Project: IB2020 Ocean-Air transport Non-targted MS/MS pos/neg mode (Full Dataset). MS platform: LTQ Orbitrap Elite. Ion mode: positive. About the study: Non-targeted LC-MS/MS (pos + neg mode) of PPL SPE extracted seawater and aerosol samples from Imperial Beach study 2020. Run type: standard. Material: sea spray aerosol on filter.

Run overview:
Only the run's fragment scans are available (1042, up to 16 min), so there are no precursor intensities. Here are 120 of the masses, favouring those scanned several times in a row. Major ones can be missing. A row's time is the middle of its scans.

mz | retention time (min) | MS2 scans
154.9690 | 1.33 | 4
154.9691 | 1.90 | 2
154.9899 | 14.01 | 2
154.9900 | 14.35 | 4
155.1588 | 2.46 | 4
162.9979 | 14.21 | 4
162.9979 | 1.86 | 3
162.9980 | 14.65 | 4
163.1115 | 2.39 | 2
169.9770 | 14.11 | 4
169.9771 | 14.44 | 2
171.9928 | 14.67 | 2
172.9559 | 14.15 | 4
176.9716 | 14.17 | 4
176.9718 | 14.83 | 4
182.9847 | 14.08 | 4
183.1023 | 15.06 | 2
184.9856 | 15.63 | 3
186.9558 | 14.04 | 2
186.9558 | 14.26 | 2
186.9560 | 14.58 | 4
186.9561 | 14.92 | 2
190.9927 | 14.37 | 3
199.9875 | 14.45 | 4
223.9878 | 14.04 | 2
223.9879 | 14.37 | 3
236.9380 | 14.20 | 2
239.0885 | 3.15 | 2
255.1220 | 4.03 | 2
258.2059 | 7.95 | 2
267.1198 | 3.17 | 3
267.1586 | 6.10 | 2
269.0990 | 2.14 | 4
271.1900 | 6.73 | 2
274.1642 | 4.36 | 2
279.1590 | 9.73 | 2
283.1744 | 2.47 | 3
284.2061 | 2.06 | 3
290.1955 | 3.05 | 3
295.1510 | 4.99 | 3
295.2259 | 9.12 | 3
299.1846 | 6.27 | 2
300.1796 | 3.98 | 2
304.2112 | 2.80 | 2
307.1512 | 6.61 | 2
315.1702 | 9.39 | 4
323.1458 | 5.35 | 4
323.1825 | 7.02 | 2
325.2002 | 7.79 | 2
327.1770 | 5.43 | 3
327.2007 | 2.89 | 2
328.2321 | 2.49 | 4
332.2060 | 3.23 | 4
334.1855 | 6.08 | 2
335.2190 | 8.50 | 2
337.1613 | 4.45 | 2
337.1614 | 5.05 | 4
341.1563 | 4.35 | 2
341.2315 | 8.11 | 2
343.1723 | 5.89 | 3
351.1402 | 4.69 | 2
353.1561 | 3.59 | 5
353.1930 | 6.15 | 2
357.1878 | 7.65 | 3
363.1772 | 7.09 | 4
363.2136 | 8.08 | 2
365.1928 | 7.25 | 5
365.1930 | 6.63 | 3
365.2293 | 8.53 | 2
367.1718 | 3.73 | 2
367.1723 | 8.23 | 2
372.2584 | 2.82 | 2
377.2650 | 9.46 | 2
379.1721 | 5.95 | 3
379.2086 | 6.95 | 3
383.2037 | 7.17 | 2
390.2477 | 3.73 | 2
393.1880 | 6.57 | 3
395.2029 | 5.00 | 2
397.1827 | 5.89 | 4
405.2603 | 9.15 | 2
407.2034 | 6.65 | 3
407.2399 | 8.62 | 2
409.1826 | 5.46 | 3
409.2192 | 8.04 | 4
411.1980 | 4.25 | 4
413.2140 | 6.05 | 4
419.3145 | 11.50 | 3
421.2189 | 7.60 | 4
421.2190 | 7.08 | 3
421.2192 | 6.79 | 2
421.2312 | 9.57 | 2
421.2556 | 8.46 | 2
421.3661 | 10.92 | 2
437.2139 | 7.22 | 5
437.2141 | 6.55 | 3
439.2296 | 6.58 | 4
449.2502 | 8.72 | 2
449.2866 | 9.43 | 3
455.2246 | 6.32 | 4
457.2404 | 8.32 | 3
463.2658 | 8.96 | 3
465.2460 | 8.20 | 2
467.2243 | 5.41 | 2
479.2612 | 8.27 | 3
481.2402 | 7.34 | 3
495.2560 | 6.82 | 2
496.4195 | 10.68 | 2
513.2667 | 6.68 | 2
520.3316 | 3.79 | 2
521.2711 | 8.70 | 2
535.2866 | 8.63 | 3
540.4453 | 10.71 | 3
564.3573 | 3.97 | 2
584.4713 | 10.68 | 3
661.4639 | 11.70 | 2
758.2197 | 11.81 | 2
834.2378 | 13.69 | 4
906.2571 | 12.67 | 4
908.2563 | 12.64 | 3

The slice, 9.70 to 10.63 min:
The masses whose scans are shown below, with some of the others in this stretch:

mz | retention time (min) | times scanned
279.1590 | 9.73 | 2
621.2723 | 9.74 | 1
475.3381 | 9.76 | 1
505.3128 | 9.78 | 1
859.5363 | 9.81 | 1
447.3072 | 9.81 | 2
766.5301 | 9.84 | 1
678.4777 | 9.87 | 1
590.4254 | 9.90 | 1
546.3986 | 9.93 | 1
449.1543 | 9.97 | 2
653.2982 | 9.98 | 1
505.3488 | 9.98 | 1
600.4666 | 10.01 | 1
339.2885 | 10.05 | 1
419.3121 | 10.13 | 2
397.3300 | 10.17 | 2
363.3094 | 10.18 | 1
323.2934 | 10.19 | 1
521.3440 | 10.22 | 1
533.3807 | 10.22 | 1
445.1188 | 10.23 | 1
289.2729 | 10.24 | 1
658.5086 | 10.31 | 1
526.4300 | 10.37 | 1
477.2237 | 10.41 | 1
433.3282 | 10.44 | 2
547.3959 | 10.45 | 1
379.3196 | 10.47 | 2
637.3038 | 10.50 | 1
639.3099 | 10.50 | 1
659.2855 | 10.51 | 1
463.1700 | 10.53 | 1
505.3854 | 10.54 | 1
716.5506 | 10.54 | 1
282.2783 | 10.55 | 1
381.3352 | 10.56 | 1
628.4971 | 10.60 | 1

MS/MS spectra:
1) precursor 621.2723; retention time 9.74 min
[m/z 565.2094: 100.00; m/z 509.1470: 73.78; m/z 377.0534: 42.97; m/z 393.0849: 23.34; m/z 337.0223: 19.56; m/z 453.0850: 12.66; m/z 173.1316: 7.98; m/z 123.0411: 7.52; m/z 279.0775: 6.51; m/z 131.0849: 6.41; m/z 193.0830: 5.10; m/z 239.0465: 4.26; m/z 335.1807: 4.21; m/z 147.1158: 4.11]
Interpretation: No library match. Ranked ion formulas (unconfirmed): C26H46NaO15+, score 0.23. Precursor loses C4H8 to 565.2094. Small ions: 173.1316 C13H17+, 131.0849 C10H11+.

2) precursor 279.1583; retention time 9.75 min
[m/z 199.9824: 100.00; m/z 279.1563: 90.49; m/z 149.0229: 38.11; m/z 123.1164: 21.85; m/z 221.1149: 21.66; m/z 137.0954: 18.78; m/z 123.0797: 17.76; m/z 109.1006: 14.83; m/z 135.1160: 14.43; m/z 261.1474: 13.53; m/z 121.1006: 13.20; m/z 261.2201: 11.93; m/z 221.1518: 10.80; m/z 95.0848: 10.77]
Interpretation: C16H23O4+; most likely C16H22O4 as [M+H]+. No structure assigned. Confidence 0.85.
Annotated peaks: 95.0848 C7H11+ | 109.1006 C8H13+ | 121.1006 C9H13+ | 123.1164 C9H15+ | 135.1160 C10H15+ | 137.0954 C9H13O+ | 149.0229 C8H5O3+ | 221.1149 C13H17O3+ | 221.1518 C14H21O2+ | 261.1474 C16H21O3+ | 279.1563 precursor
Possible structures for C16H22O4 [M+H]+ (probability): Dibutyl phthalate, CCCCOC(=O)c1ccccc1C(=O)OCCCC: 0.27 | other: 0.73

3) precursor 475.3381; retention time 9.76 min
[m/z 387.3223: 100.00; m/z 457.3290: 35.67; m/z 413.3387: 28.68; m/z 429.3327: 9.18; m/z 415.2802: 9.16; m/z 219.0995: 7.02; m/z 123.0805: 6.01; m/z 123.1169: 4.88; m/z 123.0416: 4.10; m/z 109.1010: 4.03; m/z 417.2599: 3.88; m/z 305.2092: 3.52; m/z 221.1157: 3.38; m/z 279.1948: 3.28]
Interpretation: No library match. Ranked ion formulas (unconfirmed): C29H47O5+, score 0.81; C27H48NaO5+, score 0.15. Assuming C29H47O5+: assigned product ions: 457.3290 C29H45O4+, 429.3327 C28H45O3+, 415.2802 C26H39O4+, 413.3387 C28H45O2+, 387.3223 C26H43O2+, 219.0995 C13H15O3+, 123.1169 C9H15+, 109.1010 C8H13+. Precursor loses H2O to 457.3290.

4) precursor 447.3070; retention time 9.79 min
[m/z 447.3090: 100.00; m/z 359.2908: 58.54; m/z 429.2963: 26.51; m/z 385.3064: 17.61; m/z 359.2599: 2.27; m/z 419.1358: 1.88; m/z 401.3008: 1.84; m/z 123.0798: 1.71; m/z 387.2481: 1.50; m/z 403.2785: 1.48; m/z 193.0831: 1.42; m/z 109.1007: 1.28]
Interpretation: C25H44NaO5+; most likely C25H44O5 as [M+Na]+. No structure assigned. Confidence 0.92.
Annotated peaks: 385.3064 C24H42NaO2+ | 429.2963 C25H42NaO4+ | 447.3090 precursor

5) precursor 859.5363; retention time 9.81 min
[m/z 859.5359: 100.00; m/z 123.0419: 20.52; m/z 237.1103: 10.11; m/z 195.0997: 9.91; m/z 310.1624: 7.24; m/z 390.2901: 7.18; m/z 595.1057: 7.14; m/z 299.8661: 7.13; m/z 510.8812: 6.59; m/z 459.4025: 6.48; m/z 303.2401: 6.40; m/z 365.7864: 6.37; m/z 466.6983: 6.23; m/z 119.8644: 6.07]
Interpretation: Best ion formula, uncertain: C43H80NaO15+. This ion alone may not settle the call.

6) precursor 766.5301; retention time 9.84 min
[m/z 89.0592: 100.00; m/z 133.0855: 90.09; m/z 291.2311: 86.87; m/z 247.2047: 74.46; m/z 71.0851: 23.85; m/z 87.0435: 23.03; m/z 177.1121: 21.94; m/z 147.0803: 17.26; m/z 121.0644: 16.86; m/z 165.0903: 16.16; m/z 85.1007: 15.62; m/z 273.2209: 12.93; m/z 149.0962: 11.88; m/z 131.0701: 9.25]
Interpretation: [M+NH4]+ of C39H72O13; a weak lead is CCCCCCCCCc1ccc(OCCOCCOCCOCCOCCOCCOCCOCCOCCOCCOCCOCCO)cc1 or something close to it. Confidence 0.52.
Annotated peaks: 71.0851 C5H11+ | 85.1007 C6H13+ | 87.0435 C4H7O2+ | 89.0592 C4H9O2+ | 121.0644 C8H9O+ | 131.0701 C6H11O3+ | 133.0855 C6H13O3+ | 147.0803 C10H11O+ | 149.0962 C10H13O+ | 165.0903 C10H13O2+ | 177.1121 C8H17O4+ | 247.2047 C17H27O+ | 273.2209 C19H29O+ | 291.2311 C19H31O2+
Possible structures for C39H72O13 [M+NH4]+ (probability): CCCCCCCCCc1ccc(OCCOCCOCCOCCOCCOCCOCCOCCOCCOCCOCCOCCO)cc1: 0.33 | CCCCCCC(C)(C)c1ccc(OCCOCCOCCOCCOCCOCCOCCOCCOCCOCCOCCOCCO)cc1: 0.04 | other: 0.63

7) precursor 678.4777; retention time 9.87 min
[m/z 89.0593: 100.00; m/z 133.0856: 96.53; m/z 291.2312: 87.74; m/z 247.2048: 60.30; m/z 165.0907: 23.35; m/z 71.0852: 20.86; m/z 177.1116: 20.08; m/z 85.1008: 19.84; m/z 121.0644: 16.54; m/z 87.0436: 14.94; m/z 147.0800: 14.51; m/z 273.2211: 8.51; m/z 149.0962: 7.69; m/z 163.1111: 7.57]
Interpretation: [M+NH4]+ of C35H64O11; a weak lead is CCCCCCCCCc1ccc(OCCOCCOCCOCCOCCOCCOCCOCCOCCOCCO)cc1 or something close to it. Confidence 0.52.
Annotated peaks: 71.0852 C5H11+ | 85.1008 C6H13+ | 87.0436 C4H7O2+ | 89.0593 C4H9O2+ | 121.0644 C8H9O+ | 133.0856 C6H13O3+ | 147.0800 C10H11O+ | 149.0962 C10H13O+ | 163.1111 C11H15O+ | 165.0907 C10H13O2+ | 177.1116 C8H17O4+ | 247.2048 C17H27O+ | 273.2211 C19H29O+ | 291.2312 C19H31O2+
Possible structures for C35H64O11 [M+NH4]+ (probability): CCCCCCCCCc1ccc(OCCOCCOCCOCCOCCOCCOCCOCCOCCOCCO)cc1: 0.18 | CCCCCCC(C)(C)c1ccc(OCCOCCOCCOCCOCCOCCOCCOCCOCCOCCO)cc1: 0.14 | CC(C)CC(C)CC(C)c1ccc(OCCOCCOCCOCCOCCOCCOCCOCCOCCOCCO)cc1: 0.06 | other: 0.62

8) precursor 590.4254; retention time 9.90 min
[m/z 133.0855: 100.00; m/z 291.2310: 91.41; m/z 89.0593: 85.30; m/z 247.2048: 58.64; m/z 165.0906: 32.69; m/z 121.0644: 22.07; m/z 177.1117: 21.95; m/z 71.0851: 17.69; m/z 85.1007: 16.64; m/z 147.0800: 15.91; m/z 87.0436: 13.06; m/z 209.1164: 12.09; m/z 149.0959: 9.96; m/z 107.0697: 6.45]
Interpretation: [M+NH4]+ of C31H56O9; a weak lead is CCCCCCCCCc1ccc(OCCOCCOCCOCCOCCOCCOCCOCCO)cc1 or something close to it. Confidence 0.52. Likely class: Phenol ethers.
Annotated peaks: 71.0851 C5H11+ | 85.1007 C6H13+ | 87.0436 C4H7O2+ | 107.0697 C4H11O3+ | 121.0644 C8H9O+ | 147.0800 C10H11O+ | 149.0959 C10H13O+ | 165.0906 C10H13O2+ | 209.1164 C12H17O3+ | 247.2048 C17H27O+ | 291.2310 C19H31O2+
Possible structures for C31H56O9 [M+NH4]+ (probability): CCCCCCCCCc1ccc(OCCOCCOCCOCCOCCOCCOCCOCCO)cc1: 0.30 | CCCCCCC(C)(C)c1ccc(OCCOCCOCCOCCOCCOCCOCCOCCO)cc1: 0.20 | other: 0.50

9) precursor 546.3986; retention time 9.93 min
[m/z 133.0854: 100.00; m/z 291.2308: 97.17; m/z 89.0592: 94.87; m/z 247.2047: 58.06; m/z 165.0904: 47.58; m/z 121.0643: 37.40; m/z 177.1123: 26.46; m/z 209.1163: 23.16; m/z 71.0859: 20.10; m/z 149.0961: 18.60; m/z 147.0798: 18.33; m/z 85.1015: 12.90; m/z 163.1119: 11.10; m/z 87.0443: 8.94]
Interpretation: [M+NH4]+ of C29H52O8; a weak lead is CCCCCCCCCc1ccc(OCCOCCOCCOCCOCCOCCOCCO)cc1 or something close to it. Confidence 0.52. Likely class: Benzene and substituted derivatives.
Annotated peaks: 71.0859 C5H11+ | 85.1015 C6H13+ | 87.0443 C4H7O2+ | 121.0643 C8H9O+ | 147.0798 C10H11O+ | 149.0961 C10H13O+ | 163.1119 C11H15O+ | 165.0904 C10H13O2+ | 209.1163 C12H17O3+ | 247.2047 C17H27O+ | 291.2308 C19H31O2+
Possible structures for C29H52O8 [M+NH4]+ (probability): CCCCCCCCCc1ccc(OCCOCCOCCOCCOCCOCCOCCO)cc1: 0.21 | CCCCCCC(C)(C)c1ccc(OCCOCCOCCOCCOCCOCCOCCO)cc1: 0.18 | other: 0.61

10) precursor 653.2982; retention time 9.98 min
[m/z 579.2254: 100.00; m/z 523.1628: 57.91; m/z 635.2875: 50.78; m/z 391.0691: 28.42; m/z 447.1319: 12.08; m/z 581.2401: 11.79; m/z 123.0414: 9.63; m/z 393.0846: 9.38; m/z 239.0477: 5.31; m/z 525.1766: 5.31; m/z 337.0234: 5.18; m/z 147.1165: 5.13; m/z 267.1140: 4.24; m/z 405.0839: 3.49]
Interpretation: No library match. Ranked ion formulas (unconfirmed): C40H42N2NaO5+, score 0.70. The first would be C40H42N2O5 as [M+Na]+. Assuming C40H42N2NaO5+: assigned ions: 635.2875 C40H40N2NaO4+, 579.2254 C36H32N2NaO4+, 523.1628 C32H24N2NaO4+, 147.1165 C11H15+, 123.0414 C5H8NaO2+. Precursor loses H2O to 635.2875.

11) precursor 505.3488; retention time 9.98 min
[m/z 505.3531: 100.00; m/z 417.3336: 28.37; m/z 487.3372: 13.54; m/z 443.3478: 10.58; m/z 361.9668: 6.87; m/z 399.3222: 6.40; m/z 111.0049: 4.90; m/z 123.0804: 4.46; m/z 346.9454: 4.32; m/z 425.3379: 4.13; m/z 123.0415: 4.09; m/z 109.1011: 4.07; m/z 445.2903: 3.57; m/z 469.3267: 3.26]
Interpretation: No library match. Ranked ion formulas (unconfirmed): C28H50NaO6+, score 0.71. The first would be C28H50O6 as [M+Na]+. Assuming C28H50NaO6+: assigned product ions: 487.3372 C28H48NaO5+, 445.2903 C25H42NaO5+, 443.3478 C27H48NaO3+, 425.3379 C27H46NaO2+, 123.0415 C5H8NaO2+, 111.0049 C3H4NaO3+, 109.1011 C8H13+. Precursor loses H2O to 487.3372, 2 H2O to 469.3267.

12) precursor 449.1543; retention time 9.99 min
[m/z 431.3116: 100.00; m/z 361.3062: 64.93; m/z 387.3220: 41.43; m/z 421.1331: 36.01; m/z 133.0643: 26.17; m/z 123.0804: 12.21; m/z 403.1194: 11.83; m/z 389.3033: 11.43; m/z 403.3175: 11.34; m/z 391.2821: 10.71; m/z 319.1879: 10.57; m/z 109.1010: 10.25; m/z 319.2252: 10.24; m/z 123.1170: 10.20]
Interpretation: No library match. Formula: undetermined. Small ions: 123.1170 C9H15+, 109.1010 C8H13+.

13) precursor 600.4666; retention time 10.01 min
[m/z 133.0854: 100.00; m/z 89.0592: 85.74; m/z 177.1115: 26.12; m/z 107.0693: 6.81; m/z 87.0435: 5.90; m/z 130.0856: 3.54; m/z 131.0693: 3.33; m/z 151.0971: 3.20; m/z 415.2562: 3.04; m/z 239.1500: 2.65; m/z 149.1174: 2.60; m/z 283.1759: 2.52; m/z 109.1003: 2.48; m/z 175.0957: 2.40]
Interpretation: Likely Polidocanol, CCCCCCCCCCCCOCCOCCOCCOCCOCCOCCOCCOCCOCCO or a close isomer (C30H62O10, [M+NH4]+). Confidence 0.85. Likely class: Organooxygen compounds.
Annotated peaks: 87.0435 C4H7O2+ | 89.0592 C4H9O2+ | 107.0693 C4H11O3+ | 133.0854 C6H13O3+ | 177.1115 C8H17O4+

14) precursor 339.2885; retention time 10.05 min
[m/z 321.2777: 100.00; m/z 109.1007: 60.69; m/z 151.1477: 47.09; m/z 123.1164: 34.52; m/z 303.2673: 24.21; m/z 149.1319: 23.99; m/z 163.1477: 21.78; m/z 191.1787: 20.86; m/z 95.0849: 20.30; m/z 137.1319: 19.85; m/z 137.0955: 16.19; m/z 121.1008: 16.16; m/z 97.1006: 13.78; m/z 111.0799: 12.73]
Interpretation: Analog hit: FA 18:2 | [M+H]+ | delta +58.0419 | +C3H6O. Likely C21H38O3, observed as [M+H]+. The link is tentative.
Annotated peaks: 95.0849 C7H11+ | 97.1006 C7H13+ | 109.1007 C8H13+ | 111.0799 C7H11O+ | 121.1008 C9H13+ | 123.1164 C9H15+ | 137.0955 C9H13O+ | 137.1319 C10H17+ | 149.1319 C11H17+ | 151.1477 C11H19+ | 163.1477 C12H19+ | 303.2673 C21H35O+ | 321.2777 C21H37O2+

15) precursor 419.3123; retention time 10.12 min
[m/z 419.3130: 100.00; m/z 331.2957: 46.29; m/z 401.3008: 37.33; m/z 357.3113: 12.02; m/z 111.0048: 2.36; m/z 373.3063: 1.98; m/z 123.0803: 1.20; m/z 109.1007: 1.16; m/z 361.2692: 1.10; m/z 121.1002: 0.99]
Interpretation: C24H44NaO4+; most likely C24H44O4 as [M+Na]+. No structure assigned. Confidence 0.98.
Annotated peaks: 111.0048 C3H4NaO3+ | 357.3113 C23H42NaO+ | 373.3063 C23H42NaO2+ | 401.3008 C24H42NaO3+ | 419.3130 precursor

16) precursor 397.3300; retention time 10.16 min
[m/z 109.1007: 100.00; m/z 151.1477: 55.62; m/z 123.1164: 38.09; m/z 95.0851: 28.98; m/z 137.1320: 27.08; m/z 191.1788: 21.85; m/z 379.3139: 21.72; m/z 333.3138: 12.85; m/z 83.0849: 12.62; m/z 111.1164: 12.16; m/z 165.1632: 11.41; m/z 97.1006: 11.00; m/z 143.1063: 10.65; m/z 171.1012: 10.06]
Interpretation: Appears at about the same time as scan 15, and the two masses fit one molecule, C24H44O4, as [M+Na]+ there and [M+H]+ here. That would make the ion C24H45O4+.
Annotated peaks: 83.0849 C6H11+ | 95.0851 C7H11+ | 97.1006 C7H13+ | 109.1007 C8H13+ | 111.1164 C8H15+ | 123.1164 C9H15+ | 137.1320 C10H17+ | 143.1063 C8H15O2+ | 151.1477 C11H19+ | 165.1632 C12H21+ | 171.1012 C9H15O3+ | 191.1788 C14H23+ | 333.3138 C23H41O+

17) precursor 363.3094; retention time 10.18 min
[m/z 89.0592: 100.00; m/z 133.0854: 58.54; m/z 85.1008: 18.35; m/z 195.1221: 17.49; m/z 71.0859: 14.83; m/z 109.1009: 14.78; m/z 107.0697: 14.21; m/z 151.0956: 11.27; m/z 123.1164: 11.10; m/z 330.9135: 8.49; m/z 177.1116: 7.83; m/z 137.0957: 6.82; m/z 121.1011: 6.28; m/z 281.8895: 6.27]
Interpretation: [M+H]+ of C20H42O5; a weak lead is 3,6,9,12-Tetraoxatetracosan-1-ol, CCCCCCCCCCCCOCCOCCOCCOCCO or something close to it. Confidence 0.55. Likely class: Organooxygen compounds.
Annotated peaks: 71.0859 C5H11+ | 85.1008 C6H13+ | 107.0697 C4H11O3+ | 109.1009 C8H13+ | 121.1011 C9H13+ | 123.1164 C9H15+ | 137.0957 C9H13O+ | 151.0956 C6H15O4+ | 195.1221 C8H19O5+
Possible structures for C20H42O5 [M+H]+ (probability): 3,6,9,12-Tetraoxatetracosan-1-ol, CCCCCCCCCCCCOCCOCCOCCOCCO: 0.23 | 2-[2-[2-[2-(3-methylundecoxy)ethoxy]ethoxy]ethoxy]ethanol, CCCCCCCCC(C)CCOCCOCCOCCOCCO: 0.03 | other: 0.74

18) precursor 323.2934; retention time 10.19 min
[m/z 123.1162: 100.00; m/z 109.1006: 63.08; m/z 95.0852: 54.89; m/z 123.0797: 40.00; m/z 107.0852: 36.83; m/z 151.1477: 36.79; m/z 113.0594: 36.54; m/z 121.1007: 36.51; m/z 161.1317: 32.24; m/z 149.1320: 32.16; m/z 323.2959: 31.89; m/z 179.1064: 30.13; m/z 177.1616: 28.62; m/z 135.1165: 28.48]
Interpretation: C21H39O2+; most likely C21H38O2 as [M+H]+. No structure assigned. Confidence 0.75.
Annotated peaks: 95.0852 C7H11+ | 107.0852 C8H11+ | 109.1006 C8H13+ | 113.0594 C6H9O2+ | 121.1007 C9H13+ | 123.1162 C9H15+ | 135.1165 C10H15+ | 149.1320 C11H17+ | 151.1477 C11H19+ | 161.1317 C12H17+ | 323.2959 precursor

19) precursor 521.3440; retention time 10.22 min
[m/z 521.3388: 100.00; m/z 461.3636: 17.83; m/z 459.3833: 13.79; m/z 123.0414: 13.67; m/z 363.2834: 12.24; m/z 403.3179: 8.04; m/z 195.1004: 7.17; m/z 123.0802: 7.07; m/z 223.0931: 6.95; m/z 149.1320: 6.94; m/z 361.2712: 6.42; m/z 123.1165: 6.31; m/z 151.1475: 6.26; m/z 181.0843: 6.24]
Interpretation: Best ion formula, uncertain: C28H50NaO7+. This ion alone may not settle the call. Confidence 0.75.
Annotated peaks: 123.0414 C5H8NaO2+ | 123.1165 C9H15+ | 149.1320 C11H17+ | 151.1475 C11H19+ | 181.0843 C10H13O3+ | 195.1004 C11H15O3+ | 223.0931 C10H16NaO4+ | 363.2834 C21H40NaO3+ | 521.3388 precursor

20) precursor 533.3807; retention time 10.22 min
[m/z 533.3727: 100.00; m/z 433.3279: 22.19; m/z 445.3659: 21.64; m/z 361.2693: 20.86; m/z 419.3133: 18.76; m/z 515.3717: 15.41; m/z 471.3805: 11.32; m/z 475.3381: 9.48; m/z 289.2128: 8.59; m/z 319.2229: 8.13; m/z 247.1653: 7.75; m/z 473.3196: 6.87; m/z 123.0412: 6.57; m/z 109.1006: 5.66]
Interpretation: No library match. Ranked ion formulas (unconfirmed): C30H54NaO6+, score 0.62. The first would be C30H54O6 as [M+Na]+. Assuming C30H54NaO6+: fragments: 515.3717 C30H52NaO5+, 473.3196 C27H46NaO5+, 471.3805 C29H52NaO3+, 361.2693 C21H38NaO3+, 319.2229 C18H32NaO3+, 247.1653 C14H24NaO2+, 123.0412 C5H8NaO2+, 109.1006 C8H13+. Precursor loses H2O to 515.3717.

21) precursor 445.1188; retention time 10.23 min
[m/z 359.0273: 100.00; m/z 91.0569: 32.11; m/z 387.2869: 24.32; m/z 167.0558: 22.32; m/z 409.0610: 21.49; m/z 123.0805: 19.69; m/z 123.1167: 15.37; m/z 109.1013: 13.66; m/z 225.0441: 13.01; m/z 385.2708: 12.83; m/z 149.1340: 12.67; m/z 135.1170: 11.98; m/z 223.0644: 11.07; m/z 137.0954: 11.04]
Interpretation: Reads as siloxane background ion. Confidence 0.57.

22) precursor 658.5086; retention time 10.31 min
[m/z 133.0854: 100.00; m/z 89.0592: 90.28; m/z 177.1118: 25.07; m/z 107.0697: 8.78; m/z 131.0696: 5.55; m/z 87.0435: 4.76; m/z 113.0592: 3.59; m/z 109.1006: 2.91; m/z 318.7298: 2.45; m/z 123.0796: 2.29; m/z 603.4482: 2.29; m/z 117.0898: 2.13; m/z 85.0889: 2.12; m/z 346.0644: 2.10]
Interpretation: C33H72NO11+; most likely C33H68O11 as [M+NH4]+. No structure assigned. Confidence 0.76. Likely class: Organooxygen compounds.
Annotated peaks: 87.0435 C4H7O2+ | 89.0592 C4H9O2+ | 107.0697 C4H11O3+ | 131.0696 C6H11O3+ | 133.0854 C6H13O3+ | 177.1118 C8H17O4+
Possible structures for C33H68O11 [M+NH4]+ (probability): C13-Alcohol-10-ethoxylate, CCCCCCCCCCCCCOCCOCCOCCOCCOCCOCCOCCOCCOCCOCCO: 0.23 | CCCCCCCCCCCC(C)OCCOCCOCCOCCOCCOCCOCCOCCOCCOCCO: 0.20 | CC(C)CCCCCCCCCCOCCOCCOCCOCCOCCOCCOCCOCCOCCOCCO: 0.05 | other: 0.52

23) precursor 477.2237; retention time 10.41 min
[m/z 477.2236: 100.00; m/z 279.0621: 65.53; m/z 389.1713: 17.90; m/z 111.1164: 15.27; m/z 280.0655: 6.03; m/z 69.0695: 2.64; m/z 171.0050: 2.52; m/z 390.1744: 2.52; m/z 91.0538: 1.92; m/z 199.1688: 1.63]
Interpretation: [M+Na]+ of C27H34O6; a weak lead is CC(C)C(=O)OCC(C)(C)C(OC(=O)c1ccccc1C(=O)OCc1ccccc1)C(C)C or something close to it. Confidence 0.56. Likely class: Benzene and substituted derivatives.
Annotated peaks: 69.0695 C5H9+ | 111.1164 C8H15+ | 477.2236 precursor

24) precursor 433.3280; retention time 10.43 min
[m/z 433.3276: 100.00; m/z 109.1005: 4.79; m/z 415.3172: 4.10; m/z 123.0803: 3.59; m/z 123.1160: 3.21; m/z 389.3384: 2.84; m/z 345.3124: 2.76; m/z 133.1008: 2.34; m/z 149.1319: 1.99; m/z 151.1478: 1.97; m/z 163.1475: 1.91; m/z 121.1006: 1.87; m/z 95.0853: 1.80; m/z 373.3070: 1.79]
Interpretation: Best ion formula, uncertain: C27H45O4+. This spectrum alone may not be enough to confirm it. Confidence 0.59.
Annotated peaks: 95.0853 C7H11+ | 109.1005 C8H13+ | 121.1006 C9H13+ | 123.1160 C9H15+ | 133.1008 C10H13+ | 149.1319 C11H17+ | 151.1478 C11H19+ | 163.1475 C12H19+ | 345.3124 C24H41O+ | 373.3070 C25H41O2+ | 389.3384 C26H45O2+ | 415.3172 C27H43O3+ | 433.3276 precursor

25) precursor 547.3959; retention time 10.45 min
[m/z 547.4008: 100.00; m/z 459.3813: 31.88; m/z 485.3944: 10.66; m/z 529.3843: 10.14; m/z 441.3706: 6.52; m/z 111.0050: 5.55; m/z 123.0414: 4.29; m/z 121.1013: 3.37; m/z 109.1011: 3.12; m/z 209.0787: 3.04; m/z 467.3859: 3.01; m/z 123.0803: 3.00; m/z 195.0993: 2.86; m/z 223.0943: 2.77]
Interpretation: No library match. Ranked ion formulas (unconfirmed): C31H56NaO6+, score 0.63. The first would be C31H56O6 as [M+Na]+. Assuming C31H56NaO6+: assigned ions: 529.3843 C31H54NaO5+, 485.3944 C30H54NaO3+, 467.3859 C30H52NaO2+, 123.0414 C5H8NaO2+, 121.1013 C9H13+, 111.0050 C3H4NaO3+, 109.1011 C8H13+. Precursor loses H2O to 529.3843.

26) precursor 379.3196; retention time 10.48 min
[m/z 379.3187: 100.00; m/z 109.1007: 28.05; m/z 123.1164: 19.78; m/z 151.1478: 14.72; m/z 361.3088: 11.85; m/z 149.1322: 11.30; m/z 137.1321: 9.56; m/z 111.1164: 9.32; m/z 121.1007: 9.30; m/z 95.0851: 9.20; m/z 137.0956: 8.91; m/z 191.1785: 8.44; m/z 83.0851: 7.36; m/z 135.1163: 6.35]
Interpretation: The ion is C24H43O3+. Confidence 0.98.
Annotated peaks: 83.0851 C6H11+ | 95.0851 C7H11+ | 109.1007 C8H13+ | 111.1164 C8H15+ | 121.1007 C9H13+ | 123.1164 C9H15+ | 135.1163 C10H15+ | 137.0956 C9H13O+ | 137.1321 C10H17+ | 149.1322 C11H17+ | 151.1478 C11H19+ | 191.1785 C14H23+ | 361.3088 C24H41O2+ | 379.3187 precursor

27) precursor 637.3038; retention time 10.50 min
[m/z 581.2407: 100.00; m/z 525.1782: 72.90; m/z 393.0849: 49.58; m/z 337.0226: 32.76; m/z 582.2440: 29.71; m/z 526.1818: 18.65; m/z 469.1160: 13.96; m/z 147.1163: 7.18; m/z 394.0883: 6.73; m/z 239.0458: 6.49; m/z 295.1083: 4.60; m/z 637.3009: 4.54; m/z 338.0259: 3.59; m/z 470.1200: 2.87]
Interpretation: Best ion formula, uncertain: C33H51O8P2+. Confidence 0.58.
Annotated peaks: 147.1163 C11H15+ | 239.0458 C11H12O4P+ | 393.0849 C15H23O8P2+ | 469.1160 C21H27O8P2+ | 525.1782 C25H35O8P2+ | 581.2407 C29H43O8P2+ | 637.3009 precursor
Possible structures for C33H50O8P2 [M+H]+ (probability): CC(C)(C)c1ccc(OP2(=O)OCC3(CO2)COP(=O)(Oc2ccc(C(C)(C)C)cc2C(C)(C)C)OC3)c(C(C)(C)C)c1: 0.47 | other: 0.53

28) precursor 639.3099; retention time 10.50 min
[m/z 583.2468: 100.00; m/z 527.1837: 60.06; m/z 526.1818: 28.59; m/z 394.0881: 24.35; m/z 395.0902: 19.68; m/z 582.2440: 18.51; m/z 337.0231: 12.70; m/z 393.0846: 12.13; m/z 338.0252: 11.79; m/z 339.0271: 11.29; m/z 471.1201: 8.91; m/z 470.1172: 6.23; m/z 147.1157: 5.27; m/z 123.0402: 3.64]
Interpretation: Best ion formula, uncertain: C33H51O8P2+. The selected precursor is its M+2 isotope peak.

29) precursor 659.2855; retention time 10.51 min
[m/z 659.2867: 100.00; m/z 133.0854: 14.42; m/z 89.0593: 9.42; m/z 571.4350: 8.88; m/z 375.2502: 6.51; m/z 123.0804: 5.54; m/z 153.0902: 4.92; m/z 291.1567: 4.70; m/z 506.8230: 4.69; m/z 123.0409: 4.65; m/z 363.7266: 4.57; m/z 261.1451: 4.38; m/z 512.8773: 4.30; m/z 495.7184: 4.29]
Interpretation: Tentatively CC(C)(C)c1ccc(OP2(=O)OCC3(CO2)COP(=O)(Oc2ccc(C(C)(C)C)cc2C(C)(C)C)OC3)c(C(C)(C)C)c1 (C33H50O8P2, [M+Na]+). This ion alone may not settle the call. Confidence 0.60.
Annotated peaks: 123.0409 C5H8NaO2+ | 153.0902 C9H13O2+ | 261.1451 C14H22NaO3+ | 659.2867 precursor

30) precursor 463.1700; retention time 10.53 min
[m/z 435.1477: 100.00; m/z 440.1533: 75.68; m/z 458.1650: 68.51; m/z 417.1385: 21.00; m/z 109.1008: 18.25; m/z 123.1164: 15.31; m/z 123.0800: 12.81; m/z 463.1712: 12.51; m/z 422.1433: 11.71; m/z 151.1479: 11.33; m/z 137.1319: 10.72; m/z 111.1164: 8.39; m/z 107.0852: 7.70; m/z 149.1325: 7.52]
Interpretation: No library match. Formula: undetermined. Small ions: 151.1479 C11H19+, 149.1325 C11H17+, 137.1319 C10H17+, 123.1164 C9H15+, 111.1164 C8H15+, 109.1008 C8H13+, 107.0852 C8H11+.

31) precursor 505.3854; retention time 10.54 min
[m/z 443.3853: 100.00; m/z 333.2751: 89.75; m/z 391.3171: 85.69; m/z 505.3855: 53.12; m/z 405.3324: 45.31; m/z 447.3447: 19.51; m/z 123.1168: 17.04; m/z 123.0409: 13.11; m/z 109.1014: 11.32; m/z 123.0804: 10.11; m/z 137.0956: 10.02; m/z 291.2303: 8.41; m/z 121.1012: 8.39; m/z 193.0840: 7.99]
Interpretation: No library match. Ranked ion formulas (unconfirmed): C31H53O5+, score 0.35. Small ions: 123.1168 C9H15+, 121.1012 C9H13+, 109.1014 C8H13+.

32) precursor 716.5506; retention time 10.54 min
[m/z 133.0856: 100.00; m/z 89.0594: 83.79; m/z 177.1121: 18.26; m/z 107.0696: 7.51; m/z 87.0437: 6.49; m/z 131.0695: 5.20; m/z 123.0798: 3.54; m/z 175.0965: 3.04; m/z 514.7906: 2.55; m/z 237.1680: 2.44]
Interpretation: C36H78NO12+; most likely C36H74O12 as [M+NH4]+. No structure assigned. Confidence 0.74. Likely class: Organooxygen compounds.
Annotated peaks: 87.0437 C4H7O2+ | 89.0594 C4H9O2+ | 107.0696 C4H11O3+ | 131.0695 C6H11O3+ | 133.0856 C6H13O3+ | 177.1121 C8H17O4+
Possible structures for C36H74O12 [M+NH4]+ (probability): CCCCCCCCCCCCCCOCCOCCOCCOCCOCCOCCOCCOCCOCCOCCOCCO: 0.46 | other: 0.54

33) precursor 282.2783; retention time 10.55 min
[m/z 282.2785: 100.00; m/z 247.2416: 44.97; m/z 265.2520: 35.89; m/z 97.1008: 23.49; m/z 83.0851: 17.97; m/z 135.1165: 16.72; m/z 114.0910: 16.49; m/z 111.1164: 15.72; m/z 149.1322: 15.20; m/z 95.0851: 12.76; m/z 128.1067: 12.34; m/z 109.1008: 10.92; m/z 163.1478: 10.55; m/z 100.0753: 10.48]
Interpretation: Tentatively the lipid FA 18:1 amide (C18H35NO, [M+H]+). Confidence 0.57.
Annotated peaks: 83.0851 C6H11+ | 95.0851 C7H11+ | 97.1008 C7H13+ | 100.0753 C5H10NO+ | 109.1008 C8H13+ | 111.1164 C8H15+ | 114.0910 C6H12NO+ | 128.1067 C7H14NO+ | 135.1165 C10H15+ | 149.1322 C11H17+ | 247.2416 C18H31+ | 265.2520 C18H33O+ | 282.2785 precursor

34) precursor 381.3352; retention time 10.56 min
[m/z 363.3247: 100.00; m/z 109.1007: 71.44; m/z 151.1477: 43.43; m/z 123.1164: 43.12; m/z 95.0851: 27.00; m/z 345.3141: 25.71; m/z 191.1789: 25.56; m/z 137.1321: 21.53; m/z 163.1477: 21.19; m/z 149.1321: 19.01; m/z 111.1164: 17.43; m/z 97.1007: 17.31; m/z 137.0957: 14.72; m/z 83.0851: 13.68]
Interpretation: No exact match. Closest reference: FA 22:1 ([M+H]+ 339.3258), shifted by +42.0106 (+C2H2O). Ion C24H45O3+, neutral C24H44O3. The scaffold is a hypothesis.
Annotated peaks: 83.0851 C6H11+ | 95.0851 C7H11+ | 97.1007 C7H13+ | 109.1007 C8H13+ | 111.1164 C8H15+ | 123.1164 C9H15+ | 137.0957 C9H13O+ | 137.1321 C10H17+ | 149.1321 C11H17+ | 151.1477 C11H19+ | 163.1477 C12H19+ | 191.1789 C14H23+ | 345.3141 C24H41O+ | 363.3247 C24H43O2+

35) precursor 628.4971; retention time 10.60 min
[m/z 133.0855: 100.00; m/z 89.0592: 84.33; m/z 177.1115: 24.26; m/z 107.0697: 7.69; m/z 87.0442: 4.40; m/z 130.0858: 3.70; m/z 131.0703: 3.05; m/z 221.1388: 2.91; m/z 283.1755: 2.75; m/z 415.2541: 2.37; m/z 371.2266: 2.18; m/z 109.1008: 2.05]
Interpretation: [M+NH4]+ of C32H66O10; a weak lead is CCCCCCCCCCCCCCOCCOCCOCCOCCOCCOCCOCCOCCOCCO or something close to it. Confidence 0.64. Likely class: Organooxygen compounds.
Annotated peaks: 87.0442 C4H7O2+ | 89.0592 C4H9O2+ | 107.0697 C4H11O3+ | 133.0855 C6H13O3+ | 177.1115 C8H17O4+

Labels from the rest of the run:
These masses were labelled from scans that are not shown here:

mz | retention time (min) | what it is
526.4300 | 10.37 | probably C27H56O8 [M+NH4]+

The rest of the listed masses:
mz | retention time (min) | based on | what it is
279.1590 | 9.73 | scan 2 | probably C16H22O4 [M+H]+
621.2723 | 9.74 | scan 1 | unlabelled
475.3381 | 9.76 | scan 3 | unlabelled
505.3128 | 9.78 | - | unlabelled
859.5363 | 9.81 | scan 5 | tentatively C43H80NaO15+
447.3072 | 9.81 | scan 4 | probably C25H44O5 [M+Na]+
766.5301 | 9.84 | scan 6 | tentatively CCCCCCCCCc1ccc(OCCOCCOCCOCCOCCOCCOCCOCCOCCOCCOCCOCCO)cc1 or an isomer, C39H72O13 [M+NH4]+, usually a lab contaminant
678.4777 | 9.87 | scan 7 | tentatively CCCCCCCCCc1ccc(OCCOCCOCCOCCOCCOCCOCCOCCOCCOCCO)cc1 or an isomer, C35H64O11 [M+NH4]+, usually a lab contaminant
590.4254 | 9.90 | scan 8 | tentatively CCCCCCCCCc1ccc(OCCOCCOCCOCCOCCOCCOCCOCCO)cc1 or an isomer, C31H56O9 [M+NH4]+, usually a lab contaminant
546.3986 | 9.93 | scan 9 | tentatively CCCCCCCCCc1ccc(OCCOCCOCCOCCOCCOCCOCCO)cc1 or an isomer, C29H52O8 [M+NH4]+, usually a lab contaminant
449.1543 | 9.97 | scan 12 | unlabelled
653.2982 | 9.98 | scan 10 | unlabelled
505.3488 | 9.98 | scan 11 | unlabelled
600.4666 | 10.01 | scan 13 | likely Polidocanol or an isomer, C30H62O10 [M+NH4]+, usually a lab contaminant
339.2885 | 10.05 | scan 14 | probably C21H38O3 [M+H]+
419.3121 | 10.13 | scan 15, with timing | probably [M+Na]+ of the molecule that gives 397.3300 (C24H44O4)
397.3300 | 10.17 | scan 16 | probably C24H44O4 [M+H]+
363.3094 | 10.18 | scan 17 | tentatively 3,6,9,12-Tetraoxatetracosan-1-ol or an isomer, C20H42O5 [M+H]+, usually a lab contaminant
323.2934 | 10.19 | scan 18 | probably C21H38O2 [M+H]+
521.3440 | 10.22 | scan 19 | tentatively C28H50NaO7+
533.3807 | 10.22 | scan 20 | unlabelled
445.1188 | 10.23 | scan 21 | probably a siloxane background ion
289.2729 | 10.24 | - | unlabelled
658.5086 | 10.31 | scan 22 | probably C33H68O11 [M+NH4]+
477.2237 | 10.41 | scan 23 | tentatively CC(C)C(=O)OCC(C)(C)C(OC(=O)c1ccccc1C(=O)OCc1ccccc1)C(C)C or an isomer, C27H34O6 [M+Na]+, usually a lab contaminant
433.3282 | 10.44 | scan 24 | tentatively C27H45O4+
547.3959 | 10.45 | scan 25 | unlabelled
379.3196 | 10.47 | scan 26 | C24H43O3+
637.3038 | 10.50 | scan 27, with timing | probably [M+H]+ of the molecule that gives 659.2855 (C33H50O8P2), usually a lab contaminant
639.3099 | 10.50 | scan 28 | perhaps an isotope peak of C33H51O8P2+
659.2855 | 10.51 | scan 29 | tentatively CC(C)(C)c1ccc(OP2(=O)OCC3(CO2)COP(=O)(Oc2ccc(C(C)(C)C)cc2C(C)(C)C)OC3)c(C(C)(C)C)c1, C33H50O8P2 [M+Na]+, usually a lab contaminant
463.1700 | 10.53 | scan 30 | unlabelled
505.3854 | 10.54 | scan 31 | unlabelled
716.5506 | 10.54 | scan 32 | probably C36H74O12 [M+NH4]+
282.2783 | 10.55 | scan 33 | tentatively FA 18:1 amide, C18H35NO [M+H]+, usually a lab contaminant
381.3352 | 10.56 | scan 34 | probably C24H44O3 [M+H]+
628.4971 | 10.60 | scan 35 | tentatively CCCCCCCCCCCCCCOCCOCCOCCOCCOCCOCCOCCOCCOCCO or an isomer, C32H66O10 [M+NH4]+, usually a lab contaminant

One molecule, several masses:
- At 10.17 min, 2 masses probably come from one molecule, C24H44O4: 397.3300 [M+H]+ and 419.3121 [M+Na]+.
- At 10.51 min, 2 masses probably come from one molecule, tentatively CC(C)(C)c1ccc(OP2(=O)OCC3(CO2)COP(=O)(Oc2ccc(C(C)(C)C)cc2C(C)(C)C)OC3)c(C(C)(C)C)c1 (C33H50O8P2), usually a lab contaminant: 659.2855 [M+Na]+ and 637.3038 [M+H]+.